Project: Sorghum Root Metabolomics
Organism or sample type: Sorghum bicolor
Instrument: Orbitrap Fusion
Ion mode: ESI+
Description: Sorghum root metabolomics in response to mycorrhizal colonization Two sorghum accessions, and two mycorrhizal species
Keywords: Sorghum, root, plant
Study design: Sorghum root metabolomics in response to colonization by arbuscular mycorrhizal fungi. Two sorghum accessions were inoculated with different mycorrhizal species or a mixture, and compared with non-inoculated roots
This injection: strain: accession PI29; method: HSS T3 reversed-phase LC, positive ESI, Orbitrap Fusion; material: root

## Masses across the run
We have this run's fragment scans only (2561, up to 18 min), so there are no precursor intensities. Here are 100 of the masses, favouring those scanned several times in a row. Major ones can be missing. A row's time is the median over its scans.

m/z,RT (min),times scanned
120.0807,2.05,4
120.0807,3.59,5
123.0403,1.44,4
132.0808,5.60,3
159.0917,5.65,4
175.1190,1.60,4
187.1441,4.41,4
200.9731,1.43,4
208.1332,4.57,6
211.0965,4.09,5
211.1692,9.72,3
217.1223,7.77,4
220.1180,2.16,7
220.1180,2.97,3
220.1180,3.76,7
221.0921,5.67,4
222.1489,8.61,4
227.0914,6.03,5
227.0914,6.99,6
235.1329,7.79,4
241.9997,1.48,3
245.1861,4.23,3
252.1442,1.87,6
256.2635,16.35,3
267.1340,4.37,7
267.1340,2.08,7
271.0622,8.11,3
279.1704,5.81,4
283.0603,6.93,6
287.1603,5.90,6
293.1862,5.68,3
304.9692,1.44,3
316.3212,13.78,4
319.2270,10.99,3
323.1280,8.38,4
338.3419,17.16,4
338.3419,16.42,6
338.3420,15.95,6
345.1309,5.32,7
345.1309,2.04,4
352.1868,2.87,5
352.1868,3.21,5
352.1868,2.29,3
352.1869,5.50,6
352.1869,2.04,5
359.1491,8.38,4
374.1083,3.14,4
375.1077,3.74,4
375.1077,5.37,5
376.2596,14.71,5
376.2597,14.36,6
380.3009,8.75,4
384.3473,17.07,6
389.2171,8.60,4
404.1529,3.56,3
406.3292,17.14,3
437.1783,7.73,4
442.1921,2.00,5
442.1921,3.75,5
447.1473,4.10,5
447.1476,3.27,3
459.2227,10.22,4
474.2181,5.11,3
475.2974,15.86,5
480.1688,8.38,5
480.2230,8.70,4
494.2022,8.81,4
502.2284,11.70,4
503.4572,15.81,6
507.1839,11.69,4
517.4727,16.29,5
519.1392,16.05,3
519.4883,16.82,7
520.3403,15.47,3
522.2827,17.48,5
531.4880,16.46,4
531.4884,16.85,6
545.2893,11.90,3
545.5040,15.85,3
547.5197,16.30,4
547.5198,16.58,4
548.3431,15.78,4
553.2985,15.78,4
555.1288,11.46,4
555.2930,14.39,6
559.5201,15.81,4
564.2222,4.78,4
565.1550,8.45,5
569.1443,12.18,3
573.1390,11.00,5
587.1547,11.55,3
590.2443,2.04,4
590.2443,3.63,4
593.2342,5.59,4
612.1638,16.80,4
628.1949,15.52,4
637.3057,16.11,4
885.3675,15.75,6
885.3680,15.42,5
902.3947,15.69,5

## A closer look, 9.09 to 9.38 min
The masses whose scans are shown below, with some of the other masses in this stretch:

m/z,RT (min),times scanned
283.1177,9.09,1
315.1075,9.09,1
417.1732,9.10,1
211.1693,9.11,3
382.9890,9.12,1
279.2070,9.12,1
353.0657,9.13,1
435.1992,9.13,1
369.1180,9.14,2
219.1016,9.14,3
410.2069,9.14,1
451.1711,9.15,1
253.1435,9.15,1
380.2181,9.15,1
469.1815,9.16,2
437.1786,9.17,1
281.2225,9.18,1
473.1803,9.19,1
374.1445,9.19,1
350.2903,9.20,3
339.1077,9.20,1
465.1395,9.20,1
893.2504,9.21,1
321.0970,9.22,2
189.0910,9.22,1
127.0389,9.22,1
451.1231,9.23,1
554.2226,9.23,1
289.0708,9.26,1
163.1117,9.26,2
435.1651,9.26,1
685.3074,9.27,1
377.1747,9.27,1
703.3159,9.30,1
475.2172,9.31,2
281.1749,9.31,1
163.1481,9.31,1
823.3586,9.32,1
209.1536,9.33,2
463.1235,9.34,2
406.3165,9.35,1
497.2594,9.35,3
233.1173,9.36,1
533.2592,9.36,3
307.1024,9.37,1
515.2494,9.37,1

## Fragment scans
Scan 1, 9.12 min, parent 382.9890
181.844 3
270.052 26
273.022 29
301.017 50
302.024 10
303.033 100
Ion C15H11O8S2+, likely [M+H]+ of C15H10O8S2; structure open.

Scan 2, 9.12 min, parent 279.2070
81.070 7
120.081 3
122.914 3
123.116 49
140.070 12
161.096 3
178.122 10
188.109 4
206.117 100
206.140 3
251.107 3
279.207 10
Ion C16H27N2O2+, likely [M+H]+ of C16H26N2O2; structure open.
Assigned peaks:
  279.207 C16H27N2O2+ (precursor)
  206.117 C12H16NO2+ (loss of C4H11N)
  178.122 C11H16NO+ (loss of C5H11NO)
  140.070 C7H10NO2+ (loss of C9H17N)
  123.116 C9H15+ (loss of C7H12N2O2)
  81.070 C6H9+ (loss of C10H18N2O2)

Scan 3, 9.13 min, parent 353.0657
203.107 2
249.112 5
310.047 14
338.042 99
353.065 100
Best ion formula, uncertain: C19H13O7+.
Assigned peaks:
  353.065 C19H13O7+ (precursor)
  338.042 C18H10O7+•
  310.047 C17H10O6+•

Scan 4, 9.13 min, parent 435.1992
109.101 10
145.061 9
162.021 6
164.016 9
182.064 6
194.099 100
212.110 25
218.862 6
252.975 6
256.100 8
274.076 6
Low-mass fragments fit 145.061 C5H9N2O3+, 109.101 C8H13+.

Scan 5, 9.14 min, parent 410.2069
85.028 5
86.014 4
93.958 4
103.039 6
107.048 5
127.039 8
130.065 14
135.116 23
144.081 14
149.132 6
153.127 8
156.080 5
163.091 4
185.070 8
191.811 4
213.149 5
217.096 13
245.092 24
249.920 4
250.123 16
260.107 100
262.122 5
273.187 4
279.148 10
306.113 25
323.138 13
Low-mass fragments fit 153.127 C10H17O+, 149.132 C11H17+, 144.081 C10H10N+, 135.116 C10H15+, 130.065 C9H8N+, 127.039 C6H7O3+, 107.048 C7H7O+, 103.039 C4H7O3+. Ranked ion formulas (unconfirmed): C23H28N3O4+, score 0.11.

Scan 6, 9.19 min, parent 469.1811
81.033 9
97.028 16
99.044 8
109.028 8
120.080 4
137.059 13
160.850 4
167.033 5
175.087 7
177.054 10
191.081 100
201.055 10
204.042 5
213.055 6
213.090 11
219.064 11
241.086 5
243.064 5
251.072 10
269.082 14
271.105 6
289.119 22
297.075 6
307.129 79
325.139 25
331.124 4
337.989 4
Best ion formula, uncertain: C21H29N2O10+.
Assigned peaks:
  325.139 C15H21N2O6+ (loss of C6H8O4)
  243.064 C14H11O4+
  241.086 C15H13O3+
  219.064 C12H11O4+
  213.090 C14H13O2+
  213.055 C13H9O3+
  201.055 C12H9O3+
  191.081 C10H11N2O2+
  177.054 C10H9O3+
  175.087 C10H11N2O+
  167.033 C8H7O4+
  137.059 C8H9O2+
  120.080 C8H10N+
  109.028 C6H5O2+
  99.044 C5H7O2+
  97.028 C5H5O2+
  81.033 C5H5O+

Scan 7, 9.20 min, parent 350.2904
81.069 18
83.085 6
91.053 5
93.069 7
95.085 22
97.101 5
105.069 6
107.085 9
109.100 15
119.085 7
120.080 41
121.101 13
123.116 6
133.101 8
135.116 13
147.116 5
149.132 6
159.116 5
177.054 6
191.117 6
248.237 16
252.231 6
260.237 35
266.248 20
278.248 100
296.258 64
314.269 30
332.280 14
Ion C18H40NO5+, likely [M+H]+ of C18H39NO5; structure open.
Assigned peaks:
  314.269 C18H36NO3+ (loss of 2 H2O)
  296.258 C18H34NO2+ (loss of 3 H2O)
  278.248 C18H32NO+
  266.248 C17H32NO+
  260.237 C18H30N+
  252.231 C16H30NO+
  248.237 C17H30N+
  159.116 C12H15+
  149.132 C11H17+
  147.116 C11H15+
  135.116 C10H15+
  133.101 C10H13+
  123.116 C9H15+
  121.101 C9H13+
  120.080 C8H10N+
  119.085 C9H11+
  109.100 C8H13+
  107.085 C8H11+
  105.069 C8H9+
  97.101 C7H13+
  95.085 C7H11+
  93.069 C7H9+
  91.053 C7H7+
  83.085 C6H11+
  81.069 C6H9+

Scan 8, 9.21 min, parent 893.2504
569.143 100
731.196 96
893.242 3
Best ion formula, uncertain: C44H45O20+.
Assigned peaks:
  893.242 C44H45O20+ (precursor)
  731.196 C38H35O15+ (loss of C6H10O5)
  569.143 C32H25O10+

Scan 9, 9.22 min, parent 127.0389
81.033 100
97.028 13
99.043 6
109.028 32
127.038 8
The ion is C6H7O3+.
Assigned peaks:
  127.038 C6H7O3+ (precursor)
  109.028 C6H5O2+ (loss of H2O)
  99.043 C5H7O2+ (loss of CO)
  97.028 C5H5O2+ (loss of CH2O)
  81.033 C5H5O+ (loss of CH2O2)

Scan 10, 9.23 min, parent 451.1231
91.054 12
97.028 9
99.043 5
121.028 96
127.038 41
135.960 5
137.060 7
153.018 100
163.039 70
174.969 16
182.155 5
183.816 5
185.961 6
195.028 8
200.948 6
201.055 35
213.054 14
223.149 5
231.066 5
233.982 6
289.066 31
Ion C21H23O11+, likely [M+H]+ of C21H22O11; structure open. Class: Flavonoids.
Assigned peaks:
  213.054 C13H9O3+
  201.055 C12H9O3+
  195.028 C9H7O5+
  163.039 C9H7O3+
  153.018 C7H5O4+
  127.038 C6H7O3+
  121.028 C7H5O2+
  99.043 C5H7O2+
  97.028 C5H5O2+
  91.054 C7H7+

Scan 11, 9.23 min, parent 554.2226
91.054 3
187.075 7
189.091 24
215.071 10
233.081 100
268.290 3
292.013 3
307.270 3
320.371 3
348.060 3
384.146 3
Ion C26H36NO12+, likely [M+NH4]+ of C26H32O12; structure open. Class: Lignan glycosides.
Assigned peaks:
  233.081 C13H13O4+
  189.091 C12H13O2+
  187.075 C12H11O2+

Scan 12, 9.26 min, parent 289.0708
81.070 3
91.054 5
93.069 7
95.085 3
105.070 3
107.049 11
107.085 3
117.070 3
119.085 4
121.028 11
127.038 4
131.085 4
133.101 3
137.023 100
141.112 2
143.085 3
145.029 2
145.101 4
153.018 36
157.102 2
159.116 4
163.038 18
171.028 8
Ion C15H13O6+, likely [M+H]+ of C15H12O6; structure open.
Assigned peaks:
  171.028 C7H7O5+ (loss of C8H6O)
  163.038 C9H7O3+ (loss of C6H6O3)
  153.018 C7H5O4+ (loss of C8H8O2)
  137.023 C7H5O3+ (loss of C8H8O3)
  121.028 C7H5O2+ (loss of C8H8O4)
  107.049 C7H7O+ (loss of C8H6O5)
  93.069 C7H9+ (loss of C8H4O6)
  91.054 C7H7+ (loss of C8H6O6)

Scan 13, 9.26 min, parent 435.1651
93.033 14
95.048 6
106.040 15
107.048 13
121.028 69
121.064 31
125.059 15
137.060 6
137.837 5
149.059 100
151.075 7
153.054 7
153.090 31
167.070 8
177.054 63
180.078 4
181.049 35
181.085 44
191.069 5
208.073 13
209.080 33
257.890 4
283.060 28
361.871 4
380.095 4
The ion is C22H27O9+.
Chance of each structure for C22H26O9 [M+H]+:
  0.12 Inflatin D, COc1cc(=O)oc2c1C(OC1OC(C)C(C)c3oc(=O)cc(OC)c31)OC(C)C2C
  0.88 not listed
Assigned peaks:
  209.080 C11H13O4+
  208.073 C11H12O4+•
  191.069 C11H11O3+
  181.085 C10H13O3+
  181.049 C9H9O4+
  177.054 C10H9O3+
  167.070 C9H11O3+
  153.090 C9H13O2+
  153.054 C8H9O3+
  151.075 C9H11O2+
  149.059 C9H9O2+
  137.060 C8H9O2+
  125.059 C7H9O2+
  121.064 C8H9O+
  121.028 C7H5O2+
  107.048 C7H7O+
  106.040 C7H6O+•
  95.048 C6H7O+
  93.033 C6H5O+

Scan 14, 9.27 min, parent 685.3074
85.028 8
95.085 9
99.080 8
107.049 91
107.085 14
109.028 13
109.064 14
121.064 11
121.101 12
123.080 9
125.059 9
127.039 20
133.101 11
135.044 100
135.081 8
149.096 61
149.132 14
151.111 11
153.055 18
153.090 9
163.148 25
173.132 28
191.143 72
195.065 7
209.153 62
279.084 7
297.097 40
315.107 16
Ranked ion formulas (unconfirmed): C33H49O15+, score 0.84. Top candidate: [M+H]+ of C33H48O15. Assuming C33H49O15+: peaks explained: 315.107 C14H19O8+, 209.153 C13H21O2+, 195.065 C10H11O4+, 191.143 C13H19O+, 173.132 C13H17+, 163.148 C12H19+, 153.090 C9H13O2+, 153.055 C8H9O3+, 151.111 C10H15O+, 149.132 C11H17+, 149.096 C10H13O+, 135.081 C9H11O+, 135.044 C8H7O2+, 133.101 C10H13+, 127.039 C6H7O3+, 125.059 C7H9O2+, 123.080 C8H11O+, 121.101 C9H13+, 121.064 C8H9O+, 109.064 C7H9O+, 109.028 C6H5O2+, 107.085 C8H11+, 107.049 C7H7O+, 99.080 C6H11O+, 95.085 C7H11+, 85.028 C4H5O2+.

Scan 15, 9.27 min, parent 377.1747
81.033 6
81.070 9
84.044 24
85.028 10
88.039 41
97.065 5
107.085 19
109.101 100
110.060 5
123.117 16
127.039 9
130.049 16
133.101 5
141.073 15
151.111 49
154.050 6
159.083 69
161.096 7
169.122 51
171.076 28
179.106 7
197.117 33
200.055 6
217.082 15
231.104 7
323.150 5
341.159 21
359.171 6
Low-mass fragments fit 171.076 C7H11N2O3+, 169.122 C10H17O2+, 151.111 C10H15O+, 133.101 C10H13+, 130.049 C5H8NO3+, 123.117 C9H15+, 110.060 C6H8NO+, 109.101 C8H13+, 107.085 C8H11+, 97.065 C6H9O+, 88.039 C3H6NO2+, 85.028 C4H5O2+, 84.044 C4H6NO+, 81.070 C6H9+, 81.033 C5H5O+. Commonly read as 84.044 (glutamate or glutamine fragment), though other structures fit.

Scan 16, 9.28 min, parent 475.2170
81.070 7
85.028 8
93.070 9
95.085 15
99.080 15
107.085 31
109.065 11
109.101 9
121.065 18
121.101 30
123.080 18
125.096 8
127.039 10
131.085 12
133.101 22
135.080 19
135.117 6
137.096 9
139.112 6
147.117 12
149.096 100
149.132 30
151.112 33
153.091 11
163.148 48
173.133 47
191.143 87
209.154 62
The ion is C22H35O11+.
Assigned peaks:
  209.154 C13H21O2+
  191.143 C13H19O+
  173.133 C13H17+
  163.148 C12H19+
  153.091 C9H13O2+
  151.112 C10H15O+
  149.132 C11H17+
  149.096 C10H13O+
  147.117 C11H15+
  139.112 C9H15O+
  137.096 C9H13O+
  135.117 C10H15+
  135.080 C9H11O+
  133.101 C10H13+
  131.085 C10H11+
  127.039 C6H7O3+
  125.096 C8H13O+
  123.080 C8H11O+
  121.101 C9H13+
  121.065 C8H9O+
  109.101 C8H13+
  109.065 C7H9O+
  107.085 C8H11+
  99.080 C6H11O+
  95.085 C7H11+
  93.070 C7H9+
  85.028 C4H5O2+
  81.070 C6H9+

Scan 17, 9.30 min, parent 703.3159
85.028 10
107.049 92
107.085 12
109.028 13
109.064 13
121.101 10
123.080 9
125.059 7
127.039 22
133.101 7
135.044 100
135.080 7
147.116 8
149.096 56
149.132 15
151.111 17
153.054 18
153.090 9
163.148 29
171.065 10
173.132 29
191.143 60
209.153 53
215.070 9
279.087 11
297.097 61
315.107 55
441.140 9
Best ion formula, uncertain: C33H51O16+.
Assigned peaks:
  315.107 C14H19O8+
  297.097 C14H17O7+
  215.070 C13H11O3+
  209.153 C13H21O2+
  191.143 C13H19O+
  173.132 C13H17+
  171.065 C8H11O4+
  163.148 C12H19+
  153.090 C9H13O2+
  153.054 C8H9O3+
  151.111 C10H15O+
  149.132 C11H17+
  149.096 C10H13O+
  147.116 C11H15+
  135.080 C9H11O+
  135.044 C8H7O2+
  133.101 C10H13+
  127.039 C6H7O3+
  125.059 C7H9O2+
  123.080 C8H11O+
  121.101 C9H13+
  109.064 C7H9O+
  109.028 C6H5O2+
  107.085 C8H11+
  107.049 C7H7O+
  85.028 C4H5O2+

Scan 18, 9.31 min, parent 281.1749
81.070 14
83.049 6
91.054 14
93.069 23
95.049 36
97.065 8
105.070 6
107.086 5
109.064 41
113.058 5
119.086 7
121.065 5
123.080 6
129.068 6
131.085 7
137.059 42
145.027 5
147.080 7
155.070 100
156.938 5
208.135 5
Ion C16H25O4+, likely [M+H]+ of C16H24O4; structure open.
Assigned peaks:
  155.070 C8H11O3+ (loss of C8H14O)
  147.080 C10H11O+ (loss of C6H14O3)
  145.027 C9H5O2+
  137.059 C8H9O2+ (loss of C8H16O2)
  131.085 C10H11+ (loss of C6H14O4)
  123.080 C8H11O+ (loss of C8H14O3)
  121.065 C8H9O+ (loss of C8H16O3)
  119.086 C9H11+ (loss of C7H14O4)
  109.064 C7H9O+ (loss of C9H16O3)
  107.086 C8H11+ (loss of C8H14O4)
  105.070 C8H9+ (loss of C8H16O4)
  97.065 C6H9O+ (loss of C10H16O3)
  95.049 C6H7O+ (loss of C10H18O3)
  93.069 C7H9+ (loss of C9H16O4)
  91.054 C7H7+ (loss of C9H18O4)
  83.049 C5H7O+ (loss of C11H18O3)
  81.070 C6H9+

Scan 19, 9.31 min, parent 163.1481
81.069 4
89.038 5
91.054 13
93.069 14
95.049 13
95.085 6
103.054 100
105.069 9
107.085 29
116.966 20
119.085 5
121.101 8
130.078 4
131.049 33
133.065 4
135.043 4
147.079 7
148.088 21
Best ion formula, uncertain: C12H19+. Some main peaks are unassigned, so the spectrum may be mixed.

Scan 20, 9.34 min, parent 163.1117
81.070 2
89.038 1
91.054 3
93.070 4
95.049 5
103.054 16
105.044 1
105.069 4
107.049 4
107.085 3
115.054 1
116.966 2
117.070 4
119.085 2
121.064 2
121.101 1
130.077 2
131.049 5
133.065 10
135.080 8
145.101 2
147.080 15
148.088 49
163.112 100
The ion is C11H15O+.
Assigned peaks:
  163.112 C11H15O+ (precursor)
  148.088 C10H12O+•
  147.080 C10H11O+ (loss of CH4)
  145.101 C11H13+ (loss of H2O)
  135.080 C9H11O+ (loss of C2H4)
  133.065 C9H9O+ (loss of C2H6)
  117.070 C9H9+ (loss of C2H6O)
  107.085 C8H11+ (loss of C3H4O)
  107.049 C7H7O+ (loss of C4H8)
  105.069 C8H9+ (loss of C3H6O)
  103.054 C8H7+ (loss of C3H8O)
  95.049 C6H7O+ (loss of C5H8)
  93.070 C7H9+ (loss of C4H6O)
  91.054 C7H7+ (loss of C4H8O)

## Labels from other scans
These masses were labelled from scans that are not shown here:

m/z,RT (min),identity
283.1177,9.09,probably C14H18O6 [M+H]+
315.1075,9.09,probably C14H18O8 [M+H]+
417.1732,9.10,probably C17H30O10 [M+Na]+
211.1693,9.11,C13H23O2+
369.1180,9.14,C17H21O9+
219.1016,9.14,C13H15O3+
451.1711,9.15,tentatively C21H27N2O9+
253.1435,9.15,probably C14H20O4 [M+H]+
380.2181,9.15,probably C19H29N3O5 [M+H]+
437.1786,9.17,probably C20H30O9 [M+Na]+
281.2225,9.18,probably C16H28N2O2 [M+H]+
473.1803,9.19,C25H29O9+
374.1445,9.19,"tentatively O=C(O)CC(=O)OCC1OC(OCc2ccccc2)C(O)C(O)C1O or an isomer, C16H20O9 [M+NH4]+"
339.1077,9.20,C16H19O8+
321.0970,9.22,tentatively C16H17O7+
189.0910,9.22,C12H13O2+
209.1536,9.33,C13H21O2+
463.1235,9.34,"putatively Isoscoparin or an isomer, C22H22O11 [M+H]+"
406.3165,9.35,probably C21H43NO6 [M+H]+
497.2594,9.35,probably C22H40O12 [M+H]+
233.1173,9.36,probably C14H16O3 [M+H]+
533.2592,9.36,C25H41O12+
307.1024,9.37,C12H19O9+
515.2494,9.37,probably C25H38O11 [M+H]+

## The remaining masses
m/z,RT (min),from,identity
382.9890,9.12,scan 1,probably C15H10O8S2 [M+H]+
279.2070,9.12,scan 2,probably C16H26N2O2 [M+H]+
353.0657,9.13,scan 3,tentatively C19H13O7+
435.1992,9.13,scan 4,unassigned
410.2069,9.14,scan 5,unassigned
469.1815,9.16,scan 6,tentatively C21H29N2O10+
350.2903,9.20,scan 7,probably C18H39NO5 [M+H]+
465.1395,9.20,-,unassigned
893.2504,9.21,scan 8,tentatively C44H45O20+
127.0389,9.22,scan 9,C6H7O3+
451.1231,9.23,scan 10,probably C21H22O11 [M+H]+
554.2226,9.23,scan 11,probably C26H32O12 [M+NH4]+
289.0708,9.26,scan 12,probably C15H12O6 [M+H]+
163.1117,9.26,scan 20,C11H15O+
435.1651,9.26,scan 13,C22H27O9+
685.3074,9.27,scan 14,unassigned
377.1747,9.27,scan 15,unassigned
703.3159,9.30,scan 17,tentatively C33H51O16+
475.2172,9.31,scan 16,C22H35O11+
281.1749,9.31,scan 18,probably C16H24O4 [M+H]+
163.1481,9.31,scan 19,tentatively C12H19+ (the spectrum may be mixed)
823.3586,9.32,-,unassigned